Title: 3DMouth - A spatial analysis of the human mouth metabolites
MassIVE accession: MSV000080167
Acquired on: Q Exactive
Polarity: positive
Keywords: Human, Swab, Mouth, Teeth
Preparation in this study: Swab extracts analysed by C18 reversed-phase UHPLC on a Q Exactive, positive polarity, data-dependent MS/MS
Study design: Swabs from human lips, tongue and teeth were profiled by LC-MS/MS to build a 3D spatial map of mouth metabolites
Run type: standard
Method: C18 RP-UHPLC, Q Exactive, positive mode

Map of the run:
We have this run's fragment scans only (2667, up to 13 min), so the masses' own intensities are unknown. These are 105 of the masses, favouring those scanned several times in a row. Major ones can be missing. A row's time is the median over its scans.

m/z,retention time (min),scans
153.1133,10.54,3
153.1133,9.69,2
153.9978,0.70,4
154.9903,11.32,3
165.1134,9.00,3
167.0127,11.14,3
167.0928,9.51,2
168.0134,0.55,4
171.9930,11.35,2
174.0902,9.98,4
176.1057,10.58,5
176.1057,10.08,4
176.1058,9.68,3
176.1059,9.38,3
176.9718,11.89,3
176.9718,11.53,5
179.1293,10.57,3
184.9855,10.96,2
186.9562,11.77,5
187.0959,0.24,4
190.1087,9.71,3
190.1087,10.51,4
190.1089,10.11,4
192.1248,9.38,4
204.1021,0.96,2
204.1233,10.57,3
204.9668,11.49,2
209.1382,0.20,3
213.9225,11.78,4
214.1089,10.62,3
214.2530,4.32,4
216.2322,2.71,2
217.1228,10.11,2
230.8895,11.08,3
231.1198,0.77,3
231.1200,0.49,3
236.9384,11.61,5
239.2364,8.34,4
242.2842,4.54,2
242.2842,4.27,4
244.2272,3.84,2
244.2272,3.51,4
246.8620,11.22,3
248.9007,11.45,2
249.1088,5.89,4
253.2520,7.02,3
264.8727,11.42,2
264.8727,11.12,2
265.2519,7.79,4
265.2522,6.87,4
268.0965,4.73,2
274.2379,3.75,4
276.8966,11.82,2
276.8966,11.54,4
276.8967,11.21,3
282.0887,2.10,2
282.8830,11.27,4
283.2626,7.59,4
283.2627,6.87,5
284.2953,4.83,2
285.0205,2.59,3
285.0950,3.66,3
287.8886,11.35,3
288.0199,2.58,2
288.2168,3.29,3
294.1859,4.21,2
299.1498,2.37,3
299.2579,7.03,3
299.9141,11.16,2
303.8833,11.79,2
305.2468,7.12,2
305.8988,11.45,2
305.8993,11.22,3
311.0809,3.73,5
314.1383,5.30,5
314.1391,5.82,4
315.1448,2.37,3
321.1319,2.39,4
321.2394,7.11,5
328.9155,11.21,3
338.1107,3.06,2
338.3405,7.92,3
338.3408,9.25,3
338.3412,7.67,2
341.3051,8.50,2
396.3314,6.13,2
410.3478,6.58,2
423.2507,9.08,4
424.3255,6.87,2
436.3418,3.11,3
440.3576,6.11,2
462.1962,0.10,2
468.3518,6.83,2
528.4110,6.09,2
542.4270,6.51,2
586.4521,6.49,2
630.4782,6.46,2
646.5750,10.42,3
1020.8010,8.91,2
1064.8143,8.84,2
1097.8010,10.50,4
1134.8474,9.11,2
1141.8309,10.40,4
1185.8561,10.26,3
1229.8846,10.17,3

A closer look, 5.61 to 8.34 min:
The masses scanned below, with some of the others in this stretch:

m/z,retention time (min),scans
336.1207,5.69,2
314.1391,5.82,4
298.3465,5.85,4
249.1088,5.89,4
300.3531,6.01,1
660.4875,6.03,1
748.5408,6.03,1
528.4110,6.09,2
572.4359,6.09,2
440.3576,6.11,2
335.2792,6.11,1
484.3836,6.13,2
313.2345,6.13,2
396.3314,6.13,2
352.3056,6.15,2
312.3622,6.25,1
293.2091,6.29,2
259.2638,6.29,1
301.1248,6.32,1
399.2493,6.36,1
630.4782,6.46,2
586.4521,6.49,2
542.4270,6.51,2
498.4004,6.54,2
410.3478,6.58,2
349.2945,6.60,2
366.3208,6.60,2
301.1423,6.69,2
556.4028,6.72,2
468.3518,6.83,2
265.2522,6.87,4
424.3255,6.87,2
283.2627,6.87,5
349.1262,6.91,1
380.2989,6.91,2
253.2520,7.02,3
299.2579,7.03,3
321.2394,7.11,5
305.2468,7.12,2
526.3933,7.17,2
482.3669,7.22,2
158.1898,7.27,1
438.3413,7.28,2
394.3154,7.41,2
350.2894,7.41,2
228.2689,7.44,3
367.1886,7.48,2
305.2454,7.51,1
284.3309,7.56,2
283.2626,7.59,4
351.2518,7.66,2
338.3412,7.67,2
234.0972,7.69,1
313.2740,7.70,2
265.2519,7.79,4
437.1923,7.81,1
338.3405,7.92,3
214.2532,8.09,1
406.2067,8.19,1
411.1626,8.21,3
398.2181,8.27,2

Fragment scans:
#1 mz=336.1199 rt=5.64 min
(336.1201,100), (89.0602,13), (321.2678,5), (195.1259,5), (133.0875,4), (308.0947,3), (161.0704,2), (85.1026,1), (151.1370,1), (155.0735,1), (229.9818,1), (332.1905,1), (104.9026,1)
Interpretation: Tentatively Coumarin 314, CCOC(=O)c1cc2cc3c4c(c2oc1=O)CCCN4CCC3 (C18H19NO4, [M+Na]+). Confidence 0.68.
Structure candidates for C18H19NO4 [M+Na]+, most likely first:
Coumarin 314, CCOC(=O)c1cc2cc3c4c(c2oc1=O)CCCN4CCC3 (68%)
other (32%)
Peak assignments:
85.1026: C6H13+
336.1201: C18H19NNaO4+ (precursor)

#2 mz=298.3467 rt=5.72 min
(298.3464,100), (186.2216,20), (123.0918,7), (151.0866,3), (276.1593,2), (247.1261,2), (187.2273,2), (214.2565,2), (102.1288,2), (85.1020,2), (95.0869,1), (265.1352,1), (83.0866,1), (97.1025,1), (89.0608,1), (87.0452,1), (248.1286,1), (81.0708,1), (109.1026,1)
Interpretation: The ion is C20H44N+. This scan alone may not settle the call. Confidence 0.93.
Peak assignments:
83.0866: C6H11+
85.1020: C6H13+
97.1025: C7H13+
102.1288: C6H16N+
186.2216: C12H28N+
298.3464: C20H44N+ (precursor)

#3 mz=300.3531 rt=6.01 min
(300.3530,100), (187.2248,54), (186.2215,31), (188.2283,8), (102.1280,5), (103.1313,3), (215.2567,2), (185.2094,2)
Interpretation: Best ion formula, uncertain: C20H44N+. What was isolated is the M+2 isotope of that ion.

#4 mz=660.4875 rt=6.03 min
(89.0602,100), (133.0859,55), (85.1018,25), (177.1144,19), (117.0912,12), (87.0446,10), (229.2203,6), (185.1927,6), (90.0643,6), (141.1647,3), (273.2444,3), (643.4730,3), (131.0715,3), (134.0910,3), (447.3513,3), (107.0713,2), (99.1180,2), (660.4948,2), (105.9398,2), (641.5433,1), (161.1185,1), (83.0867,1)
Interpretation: [M+NH4]+ of C32H66O12; a weak lead is CCCCCCCCCCOCCOCCOCCOCCOCCOCCOCCOCCOCCOCCOCCO or something close to it. Confidence 0.59.
Peak assignments:
85.1018: C6H13+
87.0446: C4H7O2+
89.0602: C4H9O2+
117.0912: C6H13O2+
133.0859: C6H13O3+
177.1144: C8H17O4+
185.1927: C12H25O+
660.4948: C32H70NO12+ (precursor)

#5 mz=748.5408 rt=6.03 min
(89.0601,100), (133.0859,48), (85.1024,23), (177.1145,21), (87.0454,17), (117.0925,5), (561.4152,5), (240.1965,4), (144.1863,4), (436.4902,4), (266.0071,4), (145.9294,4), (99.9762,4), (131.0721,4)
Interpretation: [M+NH4]+ of C36H74O14; a weak lead is CCCCCCCCCCOCCOCCOCCOCCOCCOCCOCCOCCOCCOCCOCCOCCOCCO or something close to it. Confidence 0.58. Likely class: Organooxygen compounds.
Peak assignments:
85.1024: C6H13+
87.0454: C4H7O2+
89.0601: C4H9O2+
117.0925: C6H13O2+
133.0859: C6H13O3+
177.1145: C8H17O4+
240.1965: C14H26NO2+

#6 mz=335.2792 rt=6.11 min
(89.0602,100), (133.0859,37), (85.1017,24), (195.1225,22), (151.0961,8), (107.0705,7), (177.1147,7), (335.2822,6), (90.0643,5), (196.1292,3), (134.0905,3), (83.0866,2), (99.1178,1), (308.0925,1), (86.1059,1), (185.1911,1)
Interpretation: [M+H]+ of C18H38O5; a weak lead is 2-[2-[2-(2-decoxyethoxy)ethoxy]ethoxy]ethanol, CCCCCCCCCCOCCOCCOCCOCCO or something close to it. Confidence 0.56. Likely class: Organooxygen compounds.
Peak assignments:
85.1017: C6H13+
107.0705: C4H11O3+
151.0961: C6H15O4+
195.1225: C8H19O5+
335.2822: C18H39O5+ (precursor)

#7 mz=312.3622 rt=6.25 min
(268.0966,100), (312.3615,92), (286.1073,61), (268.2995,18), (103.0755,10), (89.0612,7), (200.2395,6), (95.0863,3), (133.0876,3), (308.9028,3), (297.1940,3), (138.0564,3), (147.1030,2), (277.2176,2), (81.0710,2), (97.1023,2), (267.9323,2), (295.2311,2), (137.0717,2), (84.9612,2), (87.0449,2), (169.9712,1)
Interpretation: Best ion formula, uncertain: C21H46N+. This scan alone may not settle the call. Some main peaks are unassigned, so the spectrum may be mixed.

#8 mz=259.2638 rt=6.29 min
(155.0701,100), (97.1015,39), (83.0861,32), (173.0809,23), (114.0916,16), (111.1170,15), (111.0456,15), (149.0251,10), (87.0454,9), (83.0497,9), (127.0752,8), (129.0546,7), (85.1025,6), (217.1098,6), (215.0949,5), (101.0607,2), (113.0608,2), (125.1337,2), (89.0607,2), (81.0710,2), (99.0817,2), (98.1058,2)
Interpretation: C16H35O2+; most likely C16H34O2 as [M+H]+. No structure assigned. Some main peaks are unassigned, so the spectrum may be mixed.

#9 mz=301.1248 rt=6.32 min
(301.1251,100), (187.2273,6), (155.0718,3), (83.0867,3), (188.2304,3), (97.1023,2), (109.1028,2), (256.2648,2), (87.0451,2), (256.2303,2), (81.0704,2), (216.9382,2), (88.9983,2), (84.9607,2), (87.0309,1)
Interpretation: Small ions: 109.1028 C8H13+, 97.1023 C7H13+, 87.0451 C4H7O2+, 83.0867 C6H11+. No confident formula. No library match.

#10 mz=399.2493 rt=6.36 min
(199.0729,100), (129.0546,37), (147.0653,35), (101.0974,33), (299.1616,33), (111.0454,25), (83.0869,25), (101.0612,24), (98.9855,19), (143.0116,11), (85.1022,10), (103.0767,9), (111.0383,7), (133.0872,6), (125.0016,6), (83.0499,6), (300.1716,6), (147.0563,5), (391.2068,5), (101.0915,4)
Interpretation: Tentatively Tri(butoxyethyl)phosphate, CCCCOCCOP(=O)(OCCOCCCC)OCCOCCCC (C18H39O7P, [M+H]+). This scan alone may not settle the call. Confidence 0.67.
Structure candidates for C18H39O7P [M+H]+, most likely first:
Tri(butoxyethyl)phosphate, CCCCOCCOP(=O)(OCCOCCCC)OCCOCCCC (67%)
tris(6-hydroxyhexyl) phosphate, O=P(OCCCCCCO)(OCCCCCCO)OCCCCCCO (11%)
tris[2-(2-methylpropoxy)ethyl] phosphate, CC(C)COCCOP(=O)(OCCOCC(C)C)OCCOCC(C)C (3%)
other (19%)
Peak assignments:
83.0499: C5H7O+
83.0869: C6H11+
85.1022: C6H13+
98.9855: H4O4P+
101.0612: C5H9O2+
101.0974: C6H13O+
103.0767: C5H11O2+
111.0454: C6H7O2+
125.0016: C2H6O4P+
129.0546: C6H9O3+
133.0872: C6H13O3+
147.0653: C6H11O4+
199.0729: C6H16O5P+
299.1616: C12H28O6P+

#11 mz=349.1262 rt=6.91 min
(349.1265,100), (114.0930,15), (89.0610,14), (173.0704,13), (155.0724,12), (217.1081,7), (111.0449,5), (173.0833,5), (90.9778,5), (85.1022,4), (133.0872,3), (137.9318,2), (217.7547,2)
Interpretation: Small ions: 89.0610 C4H9O2+, 85.1022 C6H13+. Tentative formulas, best first: C14H25N2O4S2+, score 0.20; C13H21N2O9+, score 0.18. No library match.

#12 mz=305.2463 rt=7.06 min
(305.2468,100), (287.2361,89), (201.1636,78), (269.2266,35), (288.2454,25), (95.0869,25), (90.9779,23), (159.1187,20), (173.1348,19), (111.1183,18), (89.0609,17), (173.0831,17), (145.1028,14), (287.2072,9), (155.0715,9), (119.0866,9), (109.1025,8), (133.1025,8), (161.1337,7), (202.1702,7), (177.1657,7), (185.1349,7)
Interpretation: Best ion formula, uncertain: C20H33O2+. This scan alone may not settle the call. Confidence 0.54.
Peak assignments:
95.0869: C7H11+
109.1025: C8H13+
111.1183: C8H15+
119.0866: C9H11+
133.1025: C10H13+
145.1028: C11H13+
159.1187: C12H15+
161.1337: C12H17+
173.1348: C13H17+
177.1657: C13H21+
201.1636: C15H21+
269.2266: C20H29+ (2 H2O lost)
287.2361: C20H31O+ (H2O lost)
305.2468: C20H33O2+ (precursor)

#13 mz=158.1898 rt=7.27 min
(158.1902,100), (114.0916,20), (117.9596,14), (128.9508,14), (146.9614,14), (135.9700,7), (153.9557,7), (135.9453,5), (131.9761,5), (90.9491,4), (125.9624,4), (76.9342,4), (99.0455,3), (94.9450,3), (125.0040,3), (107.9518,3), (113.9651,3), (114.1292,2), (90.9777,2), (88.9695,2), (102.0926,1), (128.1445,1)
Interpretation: Best ion formula, uncertain: C10H24N+. The call may need more than this one scan.

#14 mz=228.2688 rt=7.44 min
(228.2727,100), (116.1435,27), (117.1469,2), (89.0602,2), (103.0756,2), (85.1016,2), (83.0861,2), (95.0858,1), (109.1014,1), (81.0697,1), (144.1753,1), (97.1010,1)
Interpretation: Tentative formulas, best first: C15H34N+, score 0.59. Top candidate: [M+H]+ of C15H33N. If C15H34N+: peaks explained: 116.1435 C7H18N+, 85.1016 C6H13+, 83.0861 C6H11+. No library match.

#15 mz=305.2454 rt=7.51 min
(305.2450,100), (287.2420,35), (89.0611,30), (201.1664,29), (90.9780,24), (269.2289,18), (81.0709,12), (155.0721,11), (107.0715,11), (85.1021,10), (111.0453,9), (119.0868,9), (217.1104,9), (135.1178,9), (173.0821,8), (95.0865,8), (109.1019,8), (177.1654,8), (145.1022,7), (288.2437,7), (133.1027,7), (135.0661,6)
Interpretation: Best ion formula, uncertain: C20H33O2+. This scan alone may not settle the call. Confidence 0.84.
Structure candidates for C20H32O2 [M+H]+, most likely first:
Copalic acid, C=C1CCC2C(C)(C)CCCC2(C)C1CCC(C)=CC(=O)O (11%)
CC1(C=O)CCCC2(C)C1CCC13CC(CO)C(CCC12)C3 (3%)
other (86%)
Peak assignments:
81.0709: C6H9+
85.1021: C6H13+
95.0865: C7H11+
109.1019: C8H13+
111.0453: C6H7O2+
119.0868: C9H11+
133.1027: C10H13+
135.1178: C10H15+
145.1022: C11H13+
177.1654: C13H21+
201.1664: C15H21+
269.2289: C20H29+ (2 H2O lost)

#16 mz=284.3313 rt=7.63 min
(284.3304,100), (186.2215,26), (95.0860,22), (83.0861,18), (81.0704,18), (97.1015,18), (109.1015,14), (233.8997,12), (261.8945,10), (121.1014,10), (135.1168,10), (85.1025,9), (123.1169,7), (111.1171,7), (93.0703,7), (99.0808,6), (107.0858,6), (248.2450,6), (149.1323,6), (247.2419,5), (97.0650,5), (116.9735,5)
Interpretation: Small ions: 85.1025 C6H13+, 83.0861 C6H11+. Tentative formulas, best first: C19H42N+, score 0.46. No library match.

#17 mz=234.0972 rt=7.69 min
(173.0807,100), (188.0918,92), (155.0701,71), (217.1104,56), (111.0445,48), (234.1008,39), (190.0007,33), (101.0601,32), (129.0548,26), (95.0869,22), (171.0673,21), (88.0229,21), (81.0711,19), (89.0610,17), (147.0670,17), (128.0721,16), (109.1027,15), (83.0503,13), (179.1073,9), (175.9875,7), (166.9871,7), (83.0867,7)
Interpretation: C9H16NO6+; most likely C9H15NO6 as [M+H]+. No structure assigned. Confidence 0.73.
Peak assignments:
81.0711: C6H9+
83.0503: C5H7O+
83.0867: C6H11+
89.0610: C4H9O2+
95.0869: C7H11+
101.0601: C5H9O2+
109.1027: C8H13+
111.0445: C6H7O2+
128.0721: C6H10NO2+
129.0548: C6H9O3+
147.0670: C6H11O4+ (C3H5NO2 lost)
155.0701: C8H11O3+ (CH5NO3 lost)
171.0673: C8H11O4+ (CH5NO2 lost)
173.0807: C8H13O4+ (CH3NO2 lost)
188.0918: C8H14NO4+ (CH2O2 lost)
234.1008: C9H16NO6+ (precursor)

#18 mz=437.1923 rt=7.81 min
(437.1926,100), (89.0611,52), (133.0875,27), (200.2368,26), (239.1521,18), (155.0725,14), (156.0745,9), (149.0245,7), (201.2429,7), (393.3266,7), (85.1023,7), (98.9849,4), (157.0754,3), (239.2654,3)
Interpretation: Small ions: 89.0611 C4H9O2+, 85.1023 C6H13+. No confident formula. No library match.

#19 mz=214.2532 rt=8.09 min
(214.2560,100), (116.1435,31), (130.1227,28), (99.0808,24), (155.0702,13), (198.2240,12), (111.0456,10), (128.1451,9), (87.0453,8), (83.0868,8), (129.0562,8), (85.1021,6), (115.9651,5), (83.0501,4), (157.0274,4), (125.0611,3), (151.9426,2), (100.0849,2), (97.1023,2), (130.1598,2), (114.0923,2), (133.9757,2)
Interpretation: Best ion formula, uncertain: C14H32N+. The call may need more than this one scan.

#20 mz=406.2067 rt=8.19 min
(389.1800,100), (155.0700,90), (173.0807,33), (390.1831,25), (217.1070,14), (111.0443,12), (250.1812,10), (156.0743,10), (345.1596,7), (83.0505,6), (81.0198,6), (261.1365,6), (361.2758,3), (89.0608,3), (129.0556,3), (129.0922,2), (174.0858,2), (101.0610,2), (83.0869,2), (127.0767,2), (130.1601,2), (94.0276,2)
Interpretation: [M+NH4]+ of C18H28O9; a weak lead is 1,4,7,14,17-pentaoxacyclotricosane-8,13,18,23-tetrone, O=C1CCCCC(=O)OCCOC(=O)CCCCC(=O)OCCOCCO1 or something close to it. Confidence 0.51.
Structure candidates for C18H28O9 [M+NH4]+, most likely first:
1,4,7,14,17-pentaoxacyclotricosane-8,13,18,23-tetrone, O=C1CCCCC(=O)OCCOC(=O)CCCCC(=O)OCCOCCO1 (36%)
other (64%)
Peak assignments:
83.0505: C5H7O+
111.0443: C6H7O2+
155.0700: C8H11O3+
173.0807: C8H13O4+
217.1070: C10H17O5+
250.1812: C15H24NO2+
345.1596: C16H25O8+ (C2H7NO lost)
389.1800: C18H29O9+ (NH3 lost)

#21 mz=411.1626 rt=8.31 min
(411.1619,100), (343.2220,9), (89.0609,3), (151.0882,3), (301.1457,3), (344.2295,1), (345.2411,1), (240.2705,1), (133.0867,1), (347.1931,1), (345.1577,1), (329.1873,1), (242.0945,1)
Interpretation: The ion is C18H28NaO9+. Another ion of the same compound would help confirm this.

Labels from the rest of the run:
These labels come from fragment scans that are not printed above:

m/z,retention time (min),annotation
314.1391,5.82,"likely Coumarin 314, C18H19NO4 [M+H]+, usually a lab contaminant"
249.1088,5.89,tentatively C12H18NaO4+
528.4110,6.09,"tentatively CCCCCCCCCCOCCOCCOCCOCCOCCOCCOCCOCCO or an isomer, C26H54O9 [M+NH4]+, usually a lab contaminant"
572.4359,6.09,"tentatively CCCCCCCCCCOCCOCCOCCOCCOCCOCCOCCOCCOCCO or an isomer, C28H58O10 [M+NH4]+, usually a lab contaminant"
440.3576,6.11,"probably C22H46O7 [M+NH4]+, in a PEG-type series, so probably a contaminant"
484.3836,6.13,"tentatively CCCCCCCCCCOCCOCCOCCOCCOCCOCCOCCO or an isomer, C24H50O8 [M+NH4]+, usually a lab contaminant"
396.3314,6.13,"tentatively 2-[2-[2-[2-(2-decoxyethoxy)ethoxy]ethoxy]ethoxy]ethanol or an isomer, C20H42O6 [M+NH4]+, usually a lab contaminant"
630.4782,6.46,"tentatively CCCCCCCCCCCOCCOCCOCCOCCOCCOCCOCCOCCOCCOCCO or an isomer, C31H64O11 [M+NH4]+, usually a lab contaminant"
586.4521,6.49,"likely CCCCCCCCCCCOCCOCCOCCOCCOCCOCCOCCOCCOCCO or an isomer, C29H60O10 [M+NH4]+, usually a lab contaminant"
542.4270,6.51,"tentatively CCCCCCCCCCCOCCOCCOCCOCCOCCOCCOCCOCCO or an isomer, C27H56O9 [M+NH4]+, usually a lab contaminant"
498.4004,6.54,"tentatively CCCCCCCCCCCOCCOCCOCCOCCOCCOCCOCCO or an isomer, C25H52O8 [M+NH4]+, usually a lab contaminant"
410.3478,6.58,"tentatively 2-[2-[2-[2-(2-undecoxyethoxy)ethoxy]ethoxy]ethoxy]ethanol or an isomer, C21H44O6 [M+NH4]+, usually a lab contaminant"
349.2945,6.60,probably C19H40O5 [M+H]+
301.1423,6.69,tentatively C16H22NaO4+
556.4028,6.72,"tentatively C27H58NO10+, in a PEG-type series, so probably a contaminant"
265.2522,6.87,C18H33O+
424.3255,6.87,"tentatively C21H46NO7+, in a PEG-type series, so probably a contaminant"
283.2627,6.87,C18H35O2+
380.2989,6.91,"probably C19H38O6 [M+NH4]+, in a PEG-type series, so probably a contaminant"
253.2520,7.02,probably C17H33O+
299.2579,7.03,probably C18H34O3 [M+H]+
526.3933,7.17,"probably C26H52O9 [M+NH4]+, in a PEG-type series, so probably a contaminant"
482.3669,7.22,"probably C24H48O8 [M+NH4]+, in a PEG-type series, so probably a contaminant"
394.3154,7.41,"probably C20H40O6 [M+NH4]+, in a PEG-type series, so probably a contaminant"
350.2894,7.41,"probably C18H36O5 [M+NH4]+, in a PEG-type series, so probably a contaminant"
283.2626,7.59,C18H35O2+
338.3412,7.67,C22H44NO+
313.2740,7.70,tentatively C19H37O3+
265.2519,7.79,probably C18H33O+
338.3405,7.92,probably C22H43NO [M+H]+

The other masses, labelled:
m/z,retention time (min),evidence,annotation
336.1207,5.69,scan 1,"tentatively Coumarin 314, C18H19NO4 [M+Na]+, usually a lab contaminant"
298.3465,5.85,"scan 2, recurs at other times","probably C20H44N+ (perhaps background, or a peak's tail)"
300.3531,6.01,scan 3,perhaps an isotope peak of C20H44N+
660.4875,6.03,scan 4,"tentatively CCCCCCCCCCOCCOCCOCCOCCOCCOCCOCCOCCOCCOCCOCCO or an isomer, C32H66O12 [M+NH4]+, usually a lab contaminant"
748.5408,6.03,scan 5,"tentatively CCCCCCCCCCOCCOCCOCCOCCOCCOCCOCCOCCOCCOCCOCCOCCOCCO or an isomer, C36H74O14 [M+NH4]+, usually a lab contaminant"
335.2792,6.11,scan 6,"tentatively 2-[2-[2-(2-decoxyethoxy)ethoxy]ethoxy]ethanol or an isomer, C18H38O5 [M+H]+, usually a lab contaminant"
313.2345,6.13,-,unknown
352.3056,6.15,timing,"probably [M+NH4]+ of the molecule that gives 335.2792 (C18H38O5), usually a lab contaminant"
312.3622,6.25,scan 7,tentatively C21H46N+ (the spectrum may be mixed)
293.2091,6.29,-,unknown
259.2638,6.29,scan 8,probably C16H34O2 [M+H]+ (the spectrum may be mixed)
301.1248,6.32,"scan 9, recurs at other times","unknown (perhaps background, or a peak's tail)"
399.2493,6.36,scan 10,"tentatively Tri(butoxyethyl)phosphate, C18H39O7P [M+H]+, usually a lab contaminant"
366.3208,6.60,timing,probably [M+NH4]+ of the molecule that gives 349.2945 (C19H40O5)
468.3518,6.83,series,"probably an ethoxylated polymer, one of a series with steps of C2H4O"
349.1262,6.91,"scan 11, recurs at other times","unknown (perhaps background, or a peak's tail)"
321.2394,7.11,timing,probably [M+Na]+ of the molecule that gives 299.2579 (C18H34O3)
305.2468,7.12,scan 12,tentatively C20H33O2+
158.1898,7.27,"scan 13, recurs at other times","tentatively C10H24N+ (perhaps background, or a peak's tail)"
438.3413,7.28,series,"probably an ethoxylated polymer, one of a series with steps of C2H4O"
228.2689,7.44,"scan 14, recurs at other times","unknown (perhaps background, or a peak's tail)"
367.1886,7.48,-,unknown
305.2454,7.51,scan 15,tentatively C20H33O2+
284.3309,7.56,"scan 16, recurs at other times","unknown (perhaps background, or a peak's tail)"
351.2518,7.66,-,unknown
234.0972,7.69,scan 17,probably C9H15NO6 [M+H]+
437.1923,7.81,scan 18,unknown
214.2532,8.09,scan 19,tentatively C14H32N+
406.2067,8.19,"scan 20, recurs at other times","tentatively 1,4,7,14,17-pentaoxacyclotricosane-8,13,18,23-tetrone or an isomer, C18H28O9 [M+NH4]+, usually a lab contaminant (perhaps background, or a peak's tail)"
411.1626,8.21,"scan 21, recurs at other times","probably C18H28NaO9+ (perhaps background, or a peak's tail)"
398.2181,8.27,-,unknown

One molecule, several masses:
- At 6.11 min, 2 masses probably come from one molecule, tentatively 2-[2-[2-(2-decoxyethoxy)ethoxy]ethoxy]ethanol or an isomer (C18H38O5), usually a lab contaminant: 335.2792 [M+H]+ and 352.3056 [M+NH4]+.
- At 6.60 min, 2 masses probably come from one molecule, C19H40O5: 349.2945 [M+H]+ and 366.3208 [M+NH4]+.
- At 7.03 min, 2 masses probably come from one molecule, C18H34O3: 299.2579 [M+H]+ and 321.2394 [M+Na]+.